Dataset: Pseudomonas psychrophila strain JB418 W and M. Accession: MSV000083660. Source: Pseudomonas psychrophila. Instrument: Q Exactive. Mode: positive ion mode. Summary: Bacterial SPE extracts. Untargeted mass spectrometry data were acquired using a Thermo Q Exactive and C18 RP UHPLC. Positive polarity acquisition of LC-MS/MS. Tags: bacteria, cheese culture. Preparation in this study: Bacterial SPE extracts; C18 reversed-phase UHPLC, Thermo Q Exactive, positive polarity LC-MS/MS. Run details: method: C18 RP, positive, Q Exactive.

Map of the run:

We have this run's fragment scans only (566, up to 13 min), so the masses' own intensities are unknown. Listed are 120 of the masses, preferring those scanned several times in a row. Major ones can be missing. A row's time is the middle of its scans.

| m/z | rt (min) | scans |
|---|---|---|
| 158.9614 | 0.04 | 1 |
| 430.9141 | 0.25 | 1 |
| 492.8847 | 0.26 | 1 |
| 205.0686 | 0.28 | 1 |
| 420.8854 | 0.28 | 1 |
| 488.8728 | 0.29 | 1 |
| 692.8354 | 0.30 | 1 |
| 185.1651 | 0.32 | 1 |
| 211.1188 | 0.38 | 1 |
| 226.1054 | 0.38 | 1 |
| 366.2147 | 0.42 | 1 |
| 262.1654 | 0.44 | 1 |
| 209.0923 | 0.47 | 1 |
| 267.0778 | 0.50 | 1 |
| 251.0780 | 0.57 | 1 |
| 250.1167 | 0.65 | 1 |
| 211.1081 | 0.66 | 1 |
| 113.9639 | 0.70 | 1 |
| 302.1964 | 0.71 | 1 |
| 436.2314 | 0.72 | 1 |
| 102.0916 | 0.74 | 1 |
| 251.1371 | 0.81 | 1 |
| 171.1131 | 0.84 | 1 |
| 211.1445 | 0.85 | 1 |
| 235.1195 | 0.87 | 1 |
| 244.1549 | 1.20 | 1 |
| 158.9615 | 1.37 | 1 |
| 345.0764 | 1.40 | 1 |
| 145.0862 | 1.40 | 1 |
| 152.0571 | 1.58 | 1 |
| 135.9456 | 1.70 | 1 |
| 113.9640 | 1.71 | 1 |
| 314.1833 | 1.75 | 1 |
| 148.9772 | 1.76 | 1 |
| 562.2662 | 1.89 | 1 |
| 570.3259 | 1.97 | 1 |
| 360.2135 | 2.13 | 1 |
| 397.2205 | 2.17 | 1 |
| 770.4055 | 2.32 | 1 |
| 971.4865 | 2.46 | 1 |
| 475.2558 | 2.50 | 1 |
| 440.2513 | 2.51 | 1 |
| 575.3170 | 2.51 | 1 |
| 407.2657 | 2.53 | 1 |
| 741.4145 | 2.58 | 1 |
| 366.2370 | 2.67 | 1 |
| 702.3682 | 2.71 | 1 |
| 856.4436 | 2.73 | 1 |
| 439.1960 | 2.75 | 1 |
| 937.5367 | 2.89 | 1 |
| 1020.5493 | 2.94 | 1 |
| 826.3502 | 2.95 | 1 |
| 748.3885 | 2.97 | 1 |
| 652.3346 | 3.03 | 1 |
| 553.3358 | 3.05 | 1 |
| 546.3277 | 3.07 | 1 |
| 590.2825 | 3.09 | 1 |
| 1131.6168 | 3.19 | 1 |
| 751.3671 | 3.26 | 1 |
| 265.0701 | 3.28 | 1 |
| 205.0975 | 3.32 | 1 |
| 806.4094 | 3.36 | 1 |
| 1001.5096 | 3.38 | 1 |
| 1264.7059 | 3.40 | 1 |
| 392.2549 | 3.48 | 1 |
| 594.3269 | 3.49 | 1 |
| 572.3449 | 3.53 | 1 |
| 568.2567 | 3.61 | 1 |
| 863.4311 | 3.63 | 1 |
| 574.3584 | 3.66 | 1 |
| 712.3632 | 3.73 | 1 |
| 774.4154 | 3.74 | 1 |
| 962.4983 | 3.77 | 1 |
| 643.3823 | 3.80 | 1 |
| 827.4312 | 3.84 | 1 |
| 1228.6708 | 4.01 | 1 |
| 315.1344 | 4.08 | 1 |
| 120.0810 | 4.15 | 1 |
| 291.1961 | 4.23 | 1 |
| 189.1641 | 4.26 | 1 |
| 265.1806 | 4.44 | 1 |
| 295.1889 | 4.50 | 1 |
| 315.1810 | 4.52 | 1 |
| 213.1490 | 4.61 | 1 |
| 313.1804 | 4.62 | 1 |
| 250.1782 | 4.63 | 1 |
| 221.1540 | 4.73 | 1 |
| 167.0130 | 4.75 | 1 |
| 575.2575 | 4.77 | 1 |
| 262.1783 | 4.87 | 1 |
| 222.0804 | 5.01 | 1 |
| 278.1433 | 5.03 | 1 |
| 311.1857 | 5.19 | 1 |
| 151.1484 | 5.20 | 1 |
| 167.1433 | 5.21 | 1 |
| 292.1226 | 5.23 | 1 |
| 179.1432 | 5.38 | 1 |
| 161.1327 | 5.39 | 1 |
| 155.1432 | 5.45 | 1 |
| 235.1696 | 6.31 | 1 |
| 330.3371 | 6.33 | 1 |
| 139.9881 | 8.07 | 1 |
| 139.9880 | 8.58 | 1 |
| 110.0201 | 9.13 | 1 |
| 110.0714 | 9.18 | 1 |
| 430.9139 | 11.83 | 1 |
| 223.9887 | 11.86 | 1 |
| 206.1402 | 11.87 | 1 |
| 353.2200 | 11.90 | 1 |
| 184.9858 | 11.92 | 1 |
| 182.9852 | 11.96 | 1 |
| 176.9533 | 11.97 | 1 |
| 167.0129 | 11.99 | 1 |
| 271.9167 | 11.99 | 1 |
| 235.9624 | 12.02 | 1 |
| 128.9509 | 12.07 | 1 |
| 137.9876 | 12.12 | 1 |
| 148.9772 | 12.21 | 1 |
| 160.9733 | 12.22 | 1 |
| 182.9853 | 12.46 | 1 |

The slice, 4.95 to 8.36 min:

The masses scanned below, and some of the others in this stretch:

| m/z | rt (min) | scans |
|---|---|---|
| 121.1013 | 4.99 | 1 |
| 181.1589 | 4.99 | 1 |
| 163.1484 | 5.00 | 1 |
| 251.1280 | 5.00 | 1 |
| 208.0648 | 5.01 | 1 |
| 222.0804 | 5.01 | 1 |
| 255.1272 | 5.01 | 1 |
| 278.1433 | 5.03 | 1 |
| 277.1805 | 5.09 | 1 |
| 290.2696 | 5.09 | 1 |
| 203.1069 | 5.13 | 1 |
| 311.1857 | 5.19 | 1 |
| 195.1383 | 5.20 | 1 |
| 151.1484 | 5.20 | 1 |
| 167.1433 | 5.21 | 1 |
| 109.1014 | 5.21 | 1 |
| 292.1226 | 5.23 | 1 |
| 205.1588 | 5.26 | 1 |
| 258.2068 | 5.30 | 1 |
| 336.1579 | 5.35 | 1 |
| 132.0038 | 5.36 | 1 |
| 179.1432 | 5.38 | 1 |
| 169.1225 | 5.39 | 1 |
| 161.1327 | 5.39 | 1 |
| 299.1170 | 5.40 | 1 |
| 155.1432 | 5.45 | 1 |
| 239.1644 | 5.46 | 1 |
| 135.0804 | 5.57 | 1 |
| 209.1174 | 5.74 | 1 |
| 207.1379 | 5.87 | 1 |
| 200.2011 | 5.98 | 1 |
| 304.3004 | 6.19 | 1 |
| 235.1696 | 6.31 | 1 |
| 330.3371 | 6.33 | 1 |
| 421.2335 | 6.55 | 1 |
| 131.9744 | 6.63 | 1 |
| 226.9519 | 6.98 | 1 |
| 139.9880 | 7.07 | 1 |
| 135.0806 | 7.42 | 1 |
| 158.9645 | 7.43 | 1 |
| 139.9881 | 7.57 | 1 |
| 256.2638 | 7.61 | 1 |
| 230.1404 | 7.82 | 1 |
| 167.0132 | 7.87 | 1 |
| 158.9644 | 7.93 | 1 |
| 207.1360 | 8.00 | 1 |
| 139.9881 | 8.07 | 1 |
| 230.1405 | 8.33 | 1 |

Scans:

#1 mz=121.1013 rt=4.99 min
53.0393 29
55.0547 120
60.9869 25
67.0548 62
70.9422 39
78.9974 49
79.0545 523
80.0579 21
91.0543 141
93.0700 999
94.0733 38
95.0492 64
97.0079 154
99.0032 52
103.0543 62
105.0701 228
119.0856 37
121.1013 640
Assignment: Ion formula C9H13+; adduct and structure open.
Peaks: 55.0547 C4H7+ (loss of C5H6); 67.0548 C5H7+ (loss of C4H6); 79.0545 C6H7+ (loss of C3H6); 91.0543 C7H7+ (loss of C2H6); 93.0700 C7H9+ (loss of C2H4); 105.0701 C8H9+ (loss of CH4); 121.1013 precursor

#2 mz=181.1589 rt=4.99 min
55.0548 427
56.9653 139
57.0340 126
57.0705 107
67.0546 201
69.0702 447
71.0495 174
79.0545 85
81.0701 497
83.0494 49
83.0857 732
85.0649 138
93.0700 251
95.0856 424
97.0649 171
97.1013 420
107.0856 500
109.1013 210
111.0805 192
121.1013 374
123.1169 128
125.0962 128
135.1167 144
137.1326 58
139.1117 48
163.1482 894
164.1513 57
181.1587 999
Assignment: Ion formula C12H21O+; adduct and structure open.
Peaks: 55.0548 C4H7+ (loss of C8H14O); 57.0340 C3H5O+ (loss of C9H16); 57.0705 C4H9+ (loss of C8H12O); 67.0546 C5H7+ (loss of C7H14O); 69.0702 C5H9+ (loss of C7H12O); 71.0495 C4H7O+ (loss of C8H14); 79.0545 C6H7+ (loss of C6H14O); 81.0701 C6H9+ (loss of C6H12O); 83.0494 C5H7O+ (loss of C7H14); 83.0857 C6H11+ (loss of C6H10O); 85.0649 C5H9O+ (loss of C7H12); 93.0700 C7H9+ (loss of C5H12O); 95.0856 C7H11+ (loss of C5H10O); 97.0649 C6H9O+ (loss of C6H12); 97.1013 C7H13+ (loss of C5H8O); 107.0856 C8H11+ (loss of C4H10O); 109.1013 C8H13+ (loss of C4H8O); 111.0805 C7H11O+ (loss of C5H10); 121.1013 C9H13+ (loss of C3H8O); 123.1169 C9H15+ (loss of C3H6O); 125.0962 C8H13O+ (loss of C4H8); 135.1167 C10H15+ (loss of C2H6O); 137.1326 C10H17+ (loss of C2H4O); 139.1117 C9H15O+ (loss of C3H6); 163.1482 C12H19+ (loss of H2O); 181.1587 precursor

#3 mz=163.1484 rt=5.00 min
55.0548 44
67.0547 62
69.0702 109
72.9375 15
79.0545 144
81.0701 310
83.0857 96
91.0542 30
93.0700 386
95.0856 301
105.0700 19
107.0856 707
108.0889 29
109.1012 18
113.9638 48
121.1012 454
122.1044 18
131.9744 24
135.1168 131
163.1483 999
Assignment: Ion formula C12H19+; adduct and structure open.
Peaks: 55.0548 C4H7+ (loss of C8H12); 67.0547 C5H7+ (loss of C7H12); 69.0702 C5H9+ (loss of C7H10); 79.0545 C6H7+ (loss of C6H12); 81.0701 C6H9+ (loss of C6H10); 83.0857 C6H11+ (loss of C6H8); 91.0542 C7H7+ (loss of C5H12); 93.0700 C7H9+ (loss of C5H10); 95.0856 C7H11+ (loss of C5H8); 107.0856 C8H11+ (loss of C4H8); 121.1012 C9H13+ (loss of C3H6); 135.1168 C10H15+ (loss of C2H4); 163.1483 precursor

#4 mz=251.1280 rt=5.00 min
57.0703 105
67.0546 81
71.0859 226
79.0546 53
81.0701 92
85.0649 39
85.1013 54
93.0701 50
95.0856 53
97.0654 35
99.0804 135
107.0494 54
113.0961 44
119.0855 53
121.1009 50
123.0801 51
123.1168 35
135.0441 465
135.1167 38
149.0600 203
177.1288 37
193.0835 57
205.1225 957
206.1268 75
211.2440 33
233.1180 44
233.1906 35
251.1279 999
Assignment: Ion C14H19O4+, likely [M+H]+ of C14H18O4; structure open.
Peaks: 57.0703 C4H9+ (loss of C10H10O4); 67.0546 C5H7+ (loss of C9H12O4); 71.0859 C5H11+ (loss of C9H8O4); 79.0546 C6H7+ (loss of C8H12O4); 81.0701 C6H9+ (loss of C8H10O4); 85.0649 C5H9O+ (loss of C9H10O3); 85.1013 C6H13+ (loss of C8H6O4); 93.0701 C7H9+ (loss of C7H10O4); 95.0856 C7H11+ (loss of C7H8O4); 99.0804 C6H11O+ (loss of C8H8O3); 107.0494 C7H7O+ (loss of C7H12O3); 113.0961 C7H13O+ (loss of C7H6O3); 119.0855 C9H11+ (loss of C5H8O4); 121.1009 C9H13+ (loss of C5H6O4); 123.0801 C8H11O+ (loss of C6H8O3); 135.0441 C8H7O2+ (loss of C6H12O2); 135.1167 C10H15+ (loss of C4H4O4); 149.0600 C9H9O2+ (loss of C5H10O2); 205.1225 C13H17O2+ (loss of CH2O2); 233.1180 C14H17O3+ (loss of H2O); 251.1279 precursor

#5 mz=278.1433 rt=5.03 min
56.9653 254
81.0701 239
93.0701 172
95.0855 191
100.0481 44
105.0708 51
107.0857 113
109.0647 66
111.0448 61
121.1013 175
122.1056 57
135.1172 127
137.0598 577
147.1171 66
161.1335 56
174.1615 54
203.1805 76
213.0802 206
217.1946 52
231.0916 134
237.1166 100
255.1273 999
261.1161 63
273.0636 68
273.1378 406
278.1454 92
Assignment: Low-mass fragments fit 147.1171 C11H15+, 135.1172 C10H15+, 121.1013 C9H13+, 107.0857 C8H11+, 95.0855 C7H11+, 93.0701 C7H9+, 81.0701 C6H9+.

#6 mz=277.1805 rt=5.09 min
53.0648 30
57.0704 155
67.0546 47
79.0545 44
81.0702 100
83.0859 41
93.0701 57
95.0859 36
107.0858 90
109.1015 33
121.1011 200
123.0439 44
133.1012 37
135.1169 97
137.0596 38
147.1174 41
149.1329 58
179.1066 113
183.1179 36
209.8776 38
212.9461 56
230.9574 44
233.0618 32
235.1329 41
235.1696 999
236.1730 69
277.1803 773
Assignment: Ion formula C17H25O3+; adduct and structure open.
Peaks: 57.0704 C4H9+; 67.0546 C5H7+; 79.0545 C6H7+ (loss of C11H18O3); 81.0702 C6H9+ (loss of C11H16O3); 83.0859 C6H11+ (loss of C11H14O3); 93.0701 C7H9+ (loss of C10H16O3); 107.0858 C8H11+ (loss of C9H14O3); 121.1011 C9H13+ (loss of C8H12O3); 123.0439 C7H7O2+ (loss of C10H18O); 135.1169 C10H15+ (loss of C7H10O3); 147.1174 C11H15+ (loss of C6H10O3); 149.1329 C11H17+ (loss of C6H8O3); 179.1066 C11H15O2+ (loss of C6H10O); 235.1329 C14H19O3+ (loss of C3H6); 235.1696 C15H23O2+ (loss of C2H2O); 277.1803 precursor

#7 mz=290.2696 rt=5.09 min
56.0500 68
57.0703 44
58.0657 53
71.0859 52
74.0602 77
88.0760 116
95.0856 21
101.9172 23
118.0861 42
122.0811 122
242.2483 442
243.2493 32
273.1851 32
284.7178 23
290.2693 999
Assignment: Ion formula C16H36NO3+; adduct and structure open. Class: Organonitrogen compounds.
Peaks: 56.0500 C3H6N+; 57.0703 C4H9+; 58.0657 C3H8N+; 71.0859 C5H11+; 74.0602 C3H8NO+; 88.0760 C4H10NO+; 95.0856 C7H11+; 118.0861 C5H12NO2+ (loss of C11H24O); 122.0811 C4H12NO3+ (loss of C12H24); 242.2483 C15H32NO+ (loss of CH4O2); 290.2693 precursor

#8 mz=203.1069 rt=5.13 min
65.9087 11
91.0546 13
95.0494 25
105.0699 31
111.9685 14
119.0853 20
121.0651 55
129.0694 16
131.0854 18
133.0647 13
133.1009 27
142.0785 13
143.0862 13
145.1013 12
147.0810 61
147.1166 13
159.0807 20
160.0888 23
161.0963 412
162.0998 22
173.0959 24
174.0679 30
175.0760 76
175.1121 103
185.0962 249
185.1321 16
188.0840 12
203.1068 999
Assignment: Ion formula C13H15O2+; adduct and structure open.
Peaks: 95.0494 C6H7O+ (loss of C7H8O); 105.0699 C8H9+ (loss of C5H6O2); 119.0853 C9H11+ (loss of C4H4O2); 121.0651 C8H9O+ (loss of C5H6O); 131.0854 C10H11+ (loss of C3H4O2); 133.1009 C10H13+ (loss of C3H2O2); 147.0810 C10H11O+ (loss of C3H4O); 159.0807 C11H11O+ (loss of C2H4O); 161.0963 C11H13O+ (loss of C2H2O); 173.0959 C12H13O+ (loss of CH2O); 175.0760 C11H11O2+ (loss of C2H4); 175.1121 C12H15O+ (loss of CO); 185.0962 C13H13O+ (loss of H2O); 203.1068 precursor

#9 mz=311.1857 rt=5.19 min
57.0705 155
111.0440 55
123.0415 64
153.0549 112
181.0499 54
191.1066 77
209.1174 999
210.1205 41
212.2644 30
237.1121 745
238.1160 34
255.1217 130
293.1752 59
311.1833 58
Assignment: Ion C17H27O5+, likely [M+H]+ of C17H26O5; structure open.
Peaks: 57.0705 C4H9+; 111.0440 C6H7O2+; 153.0549 C8H9O3+ (loss of C9H18O2); 181.0499 C9H9O4+ (loss of C8H18O); 191.1066 C12H15O2+ (loss of C5H12O3); 209.1174 C12H17O3+ (loss of C5H10O2); 237.1121 C13H17O4+ (loss of C4H10O); 293.1752 C17H25O4+ (loss of H2O); 311.1833 precursor

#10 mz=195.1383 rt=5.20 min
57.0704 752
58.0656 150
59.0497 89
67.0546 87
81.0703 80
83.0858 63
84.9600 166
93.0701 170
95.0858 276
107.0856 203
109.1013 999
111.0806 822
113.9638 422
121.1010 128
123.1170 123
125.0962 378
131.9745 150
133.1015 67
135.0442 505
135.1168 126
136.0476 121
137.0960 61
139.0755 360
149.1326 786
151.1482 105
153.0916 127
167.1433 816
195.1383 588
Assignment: Ion formula C12H19O2+; adduct and structure open.
Peaks: 57.0704 C4H9+ (loss of C8H10O2); 59.0497 C3H7O+ (loss of C9H12O); 67.0546 C5H7+ (loss of C7H12O2); 81.0703 C6H9+ (loss of C6H10O2); 83.0858 C6H11+ (loss of C6H8O2); 93.0701 C7H9+ (loss of C5H10O2); 95.0858 C7H11+ (loss of C5H8O2); 107.0856 C8H11+ (loss of C4H8O2); 109.1013 C8H13+ (loss of C4H6O2); 111.0806 C7H11O+ (loss of C5H8O); 121.1010 C9H13+ (loss of C3H6O2); 123.1170 C9H15+ (loss of C3H4O2); 125.0962 C8H13O+ (loss of C4H6O); 133.1015 C10H13+ (loss of C2H6O2); 135.1168 C10H15+ (loss of C2H4O2); 137.0960 C9H13O+ (loss of C3H6O); 139.0755 C8H11O2+ (loss of C4H8); 149.1326 C11H17+ (loss of CH2O2); 151.1482 C11H19+ (loss of CO2); 153.0916 C9H13O2+ (loss of C3H6); 167.1433 C11H19O+ (loss of CO); 195.1383 precursor

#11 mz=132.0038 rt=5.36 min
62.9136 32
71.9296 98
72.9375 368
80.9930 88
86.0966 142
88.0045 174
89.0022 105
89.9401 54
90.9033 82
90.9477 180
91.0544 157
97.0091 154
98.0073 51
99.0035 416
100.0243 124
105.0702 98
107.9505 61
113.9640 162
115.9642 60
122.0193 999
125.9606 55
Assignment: Not annotated.

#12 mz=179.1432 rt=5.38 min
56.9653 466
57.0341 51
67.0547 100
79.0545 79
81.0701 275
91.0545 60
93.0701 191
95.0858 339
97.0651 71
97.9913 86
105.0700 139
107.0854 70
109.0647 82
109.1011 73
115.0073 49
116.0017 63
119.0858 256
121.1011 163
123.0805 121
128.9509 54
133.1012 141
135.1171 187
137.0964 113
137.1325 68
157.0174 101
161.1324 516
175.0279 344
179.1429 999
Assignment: Ion formula C12H19O+; adduct and structure open.
Peaks: 57.0341 C3H5O+ (loss of C9H14); 67.0547 C5H7+ (loss of C7H12O); 79.0545 C6H7+ (loss of C6H12O); 81.0701 C6H9+ (loss of C6H10O); 91.0545 C7H7+ (loss of C5H12O); 93.0701 C7H9+ (loss of C5H10O); 95.0858 C7H11+ (loss of C5H8O); 97.0651 C6H9O+ (loss of C6H10); 105.0700 C8H9+ (loss of C4H10O); 107.0854 C8H11+ (loss of C4H8O); 109.0647 C7H9O+ (loss of C5H10); 109.1011 C8H13+ (loss of C4H6O); 119.0858 C9H11+ (loss of C3H8O); 121.1011 C9H13+ (loss of C3H6O); 123.0805 C8H11O+ (loss of C4H8); 133.1012 C10H13+ (loss of C2H6O); 135.1171 C10H15+ (loss of C2H4O); 137.0964 C9H13O+ (loss of C3H6); 137.1325 C10H17+ (loss of C2H2O); 161.1324 C12H17+ (loss of H2O); 179.1429 precursor

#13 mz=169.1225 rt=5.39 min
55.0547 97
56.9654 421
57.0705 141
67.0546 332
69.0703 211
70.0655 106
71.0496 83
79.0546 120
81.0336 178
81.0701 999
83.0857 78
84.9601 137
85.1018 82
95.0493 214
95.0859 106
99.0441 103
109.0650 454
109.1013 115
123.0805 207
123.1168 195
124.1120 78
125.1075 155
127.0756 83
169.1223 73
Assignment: Mass differences fit CH2O2 to 123.1168, C2H6O to 123.0805, C2H4O2 to 109.1013. Low-mass fragments fit 127.0756 C7H11O2+, 125.1075 C7H13N2+, 124.1120 C8H14N+, 123.1168 C9H15+, 123.0805 C8H11O+, 109.1013 C8H13+, 109.0650 C7H9O+, 99.0441 C5H7O2+, 95.0859 C7H11+, 95.0493 C6H7O+, 85.1018 C6H13+, 83.0857 C6H11+, 81.0701 C6H9+, 81.0336 C5H5O+, 79.0546 C6H7+, 71.0496 C4H7O+, 69.0703 C5H9+, 67.0546 C5H7+, 57.0705 C4H9+, 55.0547 C4H7+.

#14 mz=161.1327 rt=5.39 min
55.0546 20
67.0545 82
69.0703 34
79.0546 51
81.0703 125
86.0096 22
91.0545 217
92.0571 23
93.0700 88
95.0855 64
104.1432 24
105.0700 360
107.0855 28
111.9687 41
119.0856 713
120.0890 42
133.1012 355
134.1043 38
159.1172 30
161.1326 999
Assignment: Ion formula C12H17+; adduct and structure open.
Peaks: 67.0545 C5H7+ (loss of C7H10); 69.0703 C5H9+ (loss of C7H8); 79.0546 C6H7+ (loss of C6H10); 81.0703 C6H9+ (loss of C6H8); 91.0545 C7H7+ (loss of C5H10); 93.0700 C7H9+ (loss of C5H8); 95.0855 C7H11+ (loss of C5H6); 105.0700 C8H9+ (loss of C4H8); 119.0856 C9H11+ (loss of C3H6); 133.1012 C10H13+ (loss of C2H4); 161.1326 precursor

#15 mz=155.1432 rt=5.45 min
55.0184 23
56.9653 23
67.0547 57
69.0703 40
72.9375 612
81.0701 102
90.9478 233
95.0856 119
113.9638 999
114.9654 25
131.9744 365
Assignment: Ion C10H19O+, likely [M+H]+ of C10H18O; structure open. Some main peaks are unassigned, so the spectrum may be mixed.

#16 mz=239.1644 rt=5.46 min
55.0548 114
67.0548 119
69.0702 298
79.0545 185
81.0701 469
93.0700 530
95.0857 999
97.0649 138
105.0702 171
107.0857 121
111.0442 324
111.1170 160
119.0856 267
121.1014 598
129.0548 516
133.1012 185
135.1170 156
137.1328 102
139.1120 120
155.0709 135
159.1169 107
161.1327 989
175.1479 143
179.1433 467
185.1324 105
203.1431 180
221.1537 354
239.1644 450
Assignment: Ion formula C14H23O3+; adduct and structure open.
Peaks: 55.0548 C4H7+ (loss of C10H16O3); 67.0548 C5H7+ (loss of C9H16O3); 69.0702 C5H9+ (loss of C9H14O3); 79.0545 C6H7+ (loss of C8H16O3); 81.0701 C6H9+ (loss of C8H14O3); 93.0700 C7H9+ (loss of C7H14O3); 95.0857 C7H11+ (loss of C7H12O3); 97.0649 C6H9O+ (loss of C8H14O2); 105.0702 C8H9+ (loss of C6H14O3); 107.0857 C8H11+ (loss of C6H12O3); 111.0442 C6H7O2+ (loss of C8H16O); 111.1170 C8H15+ (loss of C6H8O3); 119.0856 C9H11+ (loss of C5H12O3); 121.1014 C9H13+ (loss of C5H10O3); 129.0548 C6H9O3+ (loss of C8H14); 133.1012 C10H13+ (loss of C4H10O3); 135.1170 C10H15+ (loss of C4H8O3); 137.1328 C10H17+ (loss of C4H6O3); 139.1120 C9H15O+ (loss of C5H8O2); 155.0709 C8H11O3+ (loss of C6H12); 159.1169 C12H15+; 161.1327 C12H17+ (loss of C2H6O3); 175.1479 C13H19+ (loss of CH2O2 + H2O); 179.1433 C12H19O+ (loss of C2H4O2); 185.1324 C14H17+ (loss of 3 H2O); 203.1431 C14H19O+ (loss of 2 H2O); 221.1537 C14H21O2+ (loss of H2O); 239.1644 precursor

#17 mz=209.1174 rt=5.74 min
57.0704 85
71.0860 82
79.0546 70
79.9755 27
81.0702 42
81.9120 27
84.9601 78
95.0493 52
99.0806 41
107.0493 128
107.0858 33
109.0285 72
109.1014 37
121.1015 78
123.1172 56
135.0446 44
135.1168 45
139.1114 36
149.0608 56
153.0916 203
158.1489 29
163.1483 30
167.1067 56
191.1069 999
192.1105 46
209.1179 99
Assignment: Ion formula C12H17O3+; adduct and structure open.
Peaks: 57.0704 C4H9+ (loss of C8H8O3); 71.0860 C5H11+ (loss of C7H6O3); 79.0546 C6H7+ (loss of C6H10O3); 81.0702 C6H9+ (loss of C6H8O3); 95.0493 C6H7O+ (loss of C6H10O2); 99.0806 C6H11O+ (loss of C6H6O2); 107.0493 C7H7O+ (loss of C5H10O2); 109.0285 C6H5O2+ (loss of C6H12O); 121.1015 C9H13+ (loss of C3H4O3); 123.1172 C9H15+ (loss of C3H2O3); 135.0446 C8H7O2+ (loss of C4H10O); 135.1168 C10H15+ (loss of C2H2O3); 149.0608 C9H9O2+ (loss of C3H8O); 153.0916 C9H13O2+ (loss of C3H4O); 167.1067 C10H15O2+ (loss of C2H2O); 191.1069 C12H15O2+ (loss of H2O); 209.1179 precursor

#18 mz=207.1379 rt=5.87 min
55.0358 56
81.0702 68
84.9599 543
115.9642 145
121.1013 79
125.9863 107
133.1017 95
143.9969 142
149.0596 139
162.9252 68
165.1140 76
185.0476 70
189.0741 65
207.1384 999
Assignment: Tentative composition C13H19O2+. A better scan would help confirm this.

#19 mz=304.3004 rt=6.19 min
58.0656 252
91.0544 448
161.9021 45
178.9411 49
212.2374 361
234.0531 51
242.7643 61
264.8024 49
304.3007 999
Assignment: [M]+ of C21H38N: Benzododecinium, CCCCCCCCCCCC[N+](C)(C)Cc1ccccc1, or an isomer much like it. Class: Benzene and substituted derivatives.
Peaks: 58.0656 C3H8N+; 91.0544 C7H7+; 212.2374 C14H30N+ (loss of C7H8); 304.3007 precursor

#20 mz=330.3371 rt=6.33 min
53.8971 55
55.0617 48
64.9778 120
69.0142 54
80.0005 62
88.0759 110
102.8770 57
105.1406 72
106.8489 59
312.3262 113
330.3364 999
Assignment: Tentative composition C20H44NO2+.

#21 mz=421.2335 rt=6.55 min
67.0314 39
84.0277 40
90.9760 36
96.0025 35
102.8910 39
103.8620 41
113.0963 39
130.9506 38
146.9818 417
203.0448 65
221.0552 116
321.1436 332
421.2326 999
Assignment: Ion C18H39NaO7P+, likely [M+Na]+ of C18H39O7P; structure open. Class: Organic phosphoric acids and derivatives.
Peaks: 113.0963 C7H13O+; 146.9818 C2H5NaO4P+; 203.0448 C6H13NaO4P+; 221.0552 C6H15NaO5P+; 321.1436 C12H27NaO6P+ (loss of C6H12O); 421.2326 precursor
Ranked candidates for C18H39O7P [M+Na]+: Tri(butoxyethyl)phosphate, CCCCOCCOP(=O)(OCCOCCCC)OCCOCCCC (0.17); none of these (0.83)

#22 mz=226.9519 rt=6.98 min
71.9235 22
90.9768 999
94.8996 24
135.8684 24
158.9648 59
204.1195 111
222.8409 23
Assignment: Reads as salt cluster ion.

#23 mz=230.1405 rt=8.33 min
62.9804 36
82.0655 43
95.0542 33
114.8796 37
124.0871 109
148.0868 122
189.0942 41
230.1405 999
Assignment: Ion formula C12H16N5+; adduct and structure open.
Peaks: 82.0655 C5H8N+ (loss of C7H8N4); 124.0871 C6H10N3+ (loss of C6H6N2); 148.0868 C8H10N3+ (loss of C4H6N2); 230.1405 precursor

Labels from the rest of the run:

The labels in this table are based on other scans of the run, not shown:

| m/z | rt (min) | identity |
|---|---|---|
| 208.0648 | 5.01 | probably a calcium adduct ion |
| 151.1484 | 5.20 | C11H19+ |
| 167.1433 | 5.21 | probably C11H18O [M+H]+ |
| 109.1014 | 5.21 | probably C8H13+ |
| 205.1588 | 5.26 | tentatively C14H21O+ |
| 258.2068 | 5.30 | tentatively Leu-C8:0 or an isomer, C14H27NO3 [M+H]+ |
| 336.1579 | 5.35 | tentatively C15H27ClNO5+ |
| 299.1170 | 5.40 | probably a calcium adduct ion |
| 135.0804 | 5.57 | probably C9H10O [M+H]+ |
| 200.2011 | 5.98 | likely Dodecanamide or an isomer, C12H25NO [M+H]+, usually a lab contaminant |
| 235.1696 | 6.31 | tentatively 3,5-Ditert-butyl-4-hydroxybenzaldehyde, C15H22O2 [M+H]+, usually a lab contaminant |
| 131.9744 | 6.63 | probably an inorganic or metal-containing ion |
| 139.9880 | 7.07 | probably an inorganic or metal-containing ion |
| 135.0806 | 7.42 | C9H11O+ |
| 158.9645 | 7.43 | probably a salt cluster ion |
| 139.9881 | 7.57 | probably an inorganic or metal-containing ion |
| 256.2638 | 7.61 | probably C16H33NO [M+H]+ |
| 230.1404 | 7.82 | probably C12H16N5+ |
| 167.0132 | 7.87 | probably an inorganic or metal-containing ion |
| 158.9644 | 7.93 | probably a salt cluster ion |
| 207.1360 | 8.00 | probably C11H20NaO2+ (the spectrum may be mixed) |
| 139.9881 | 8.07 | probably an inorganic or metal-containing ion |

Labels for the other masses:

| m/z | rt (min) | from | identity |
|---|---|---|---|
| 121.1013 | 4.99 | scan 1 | C9H13+ |
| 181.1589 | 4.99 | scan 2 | C12H21O+ |
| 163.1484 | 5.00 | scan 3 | C12H19+ |
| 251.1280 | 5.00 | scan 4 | probably C14H18O4 [M+H]+ |
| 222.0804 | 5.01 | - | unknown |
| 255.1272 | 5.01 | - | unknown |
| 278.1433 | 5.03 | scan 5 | unknown |
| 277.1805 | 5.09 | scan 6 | C17H25O3+ |
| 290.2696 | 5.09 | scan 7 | C16H36NO3+ |
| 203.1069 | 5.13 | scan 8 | C13H15O2+ |
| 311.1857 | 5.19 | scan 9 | probably C17H26O5 [M+H]+ |
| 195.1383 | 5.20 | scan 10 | C12H19O2+ |
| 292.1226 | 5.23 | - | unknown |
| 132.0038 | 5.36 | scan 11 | unknown |
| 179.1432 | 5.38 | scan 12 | C12H19O+ |
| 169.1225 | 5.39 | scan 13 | unknown |
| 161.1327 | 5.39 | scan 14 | C12H17+ |
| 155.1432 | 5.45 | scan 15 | probably C10H18O [M+H]+ (the spectrum may be mixed) |
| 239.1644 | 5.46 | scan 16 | C14H23O3+ |
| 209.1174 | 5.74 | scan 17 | C12H17O3+ |
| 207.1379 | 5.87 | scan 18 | tentatively C13H19O2+ |
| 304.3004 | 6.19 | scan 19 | Benzododecinium or an isomer, C21H38N [M]+, usually a lab contaminant |
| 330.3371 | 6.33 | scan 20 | tentatively C20H44NO2+ |
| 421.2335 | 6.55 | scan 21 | probably C18H39O7P [M+Na]+ |
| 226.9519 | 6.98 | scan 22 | probably a salt cluster ion |
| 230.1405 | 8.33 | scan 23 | C12H16N5+ |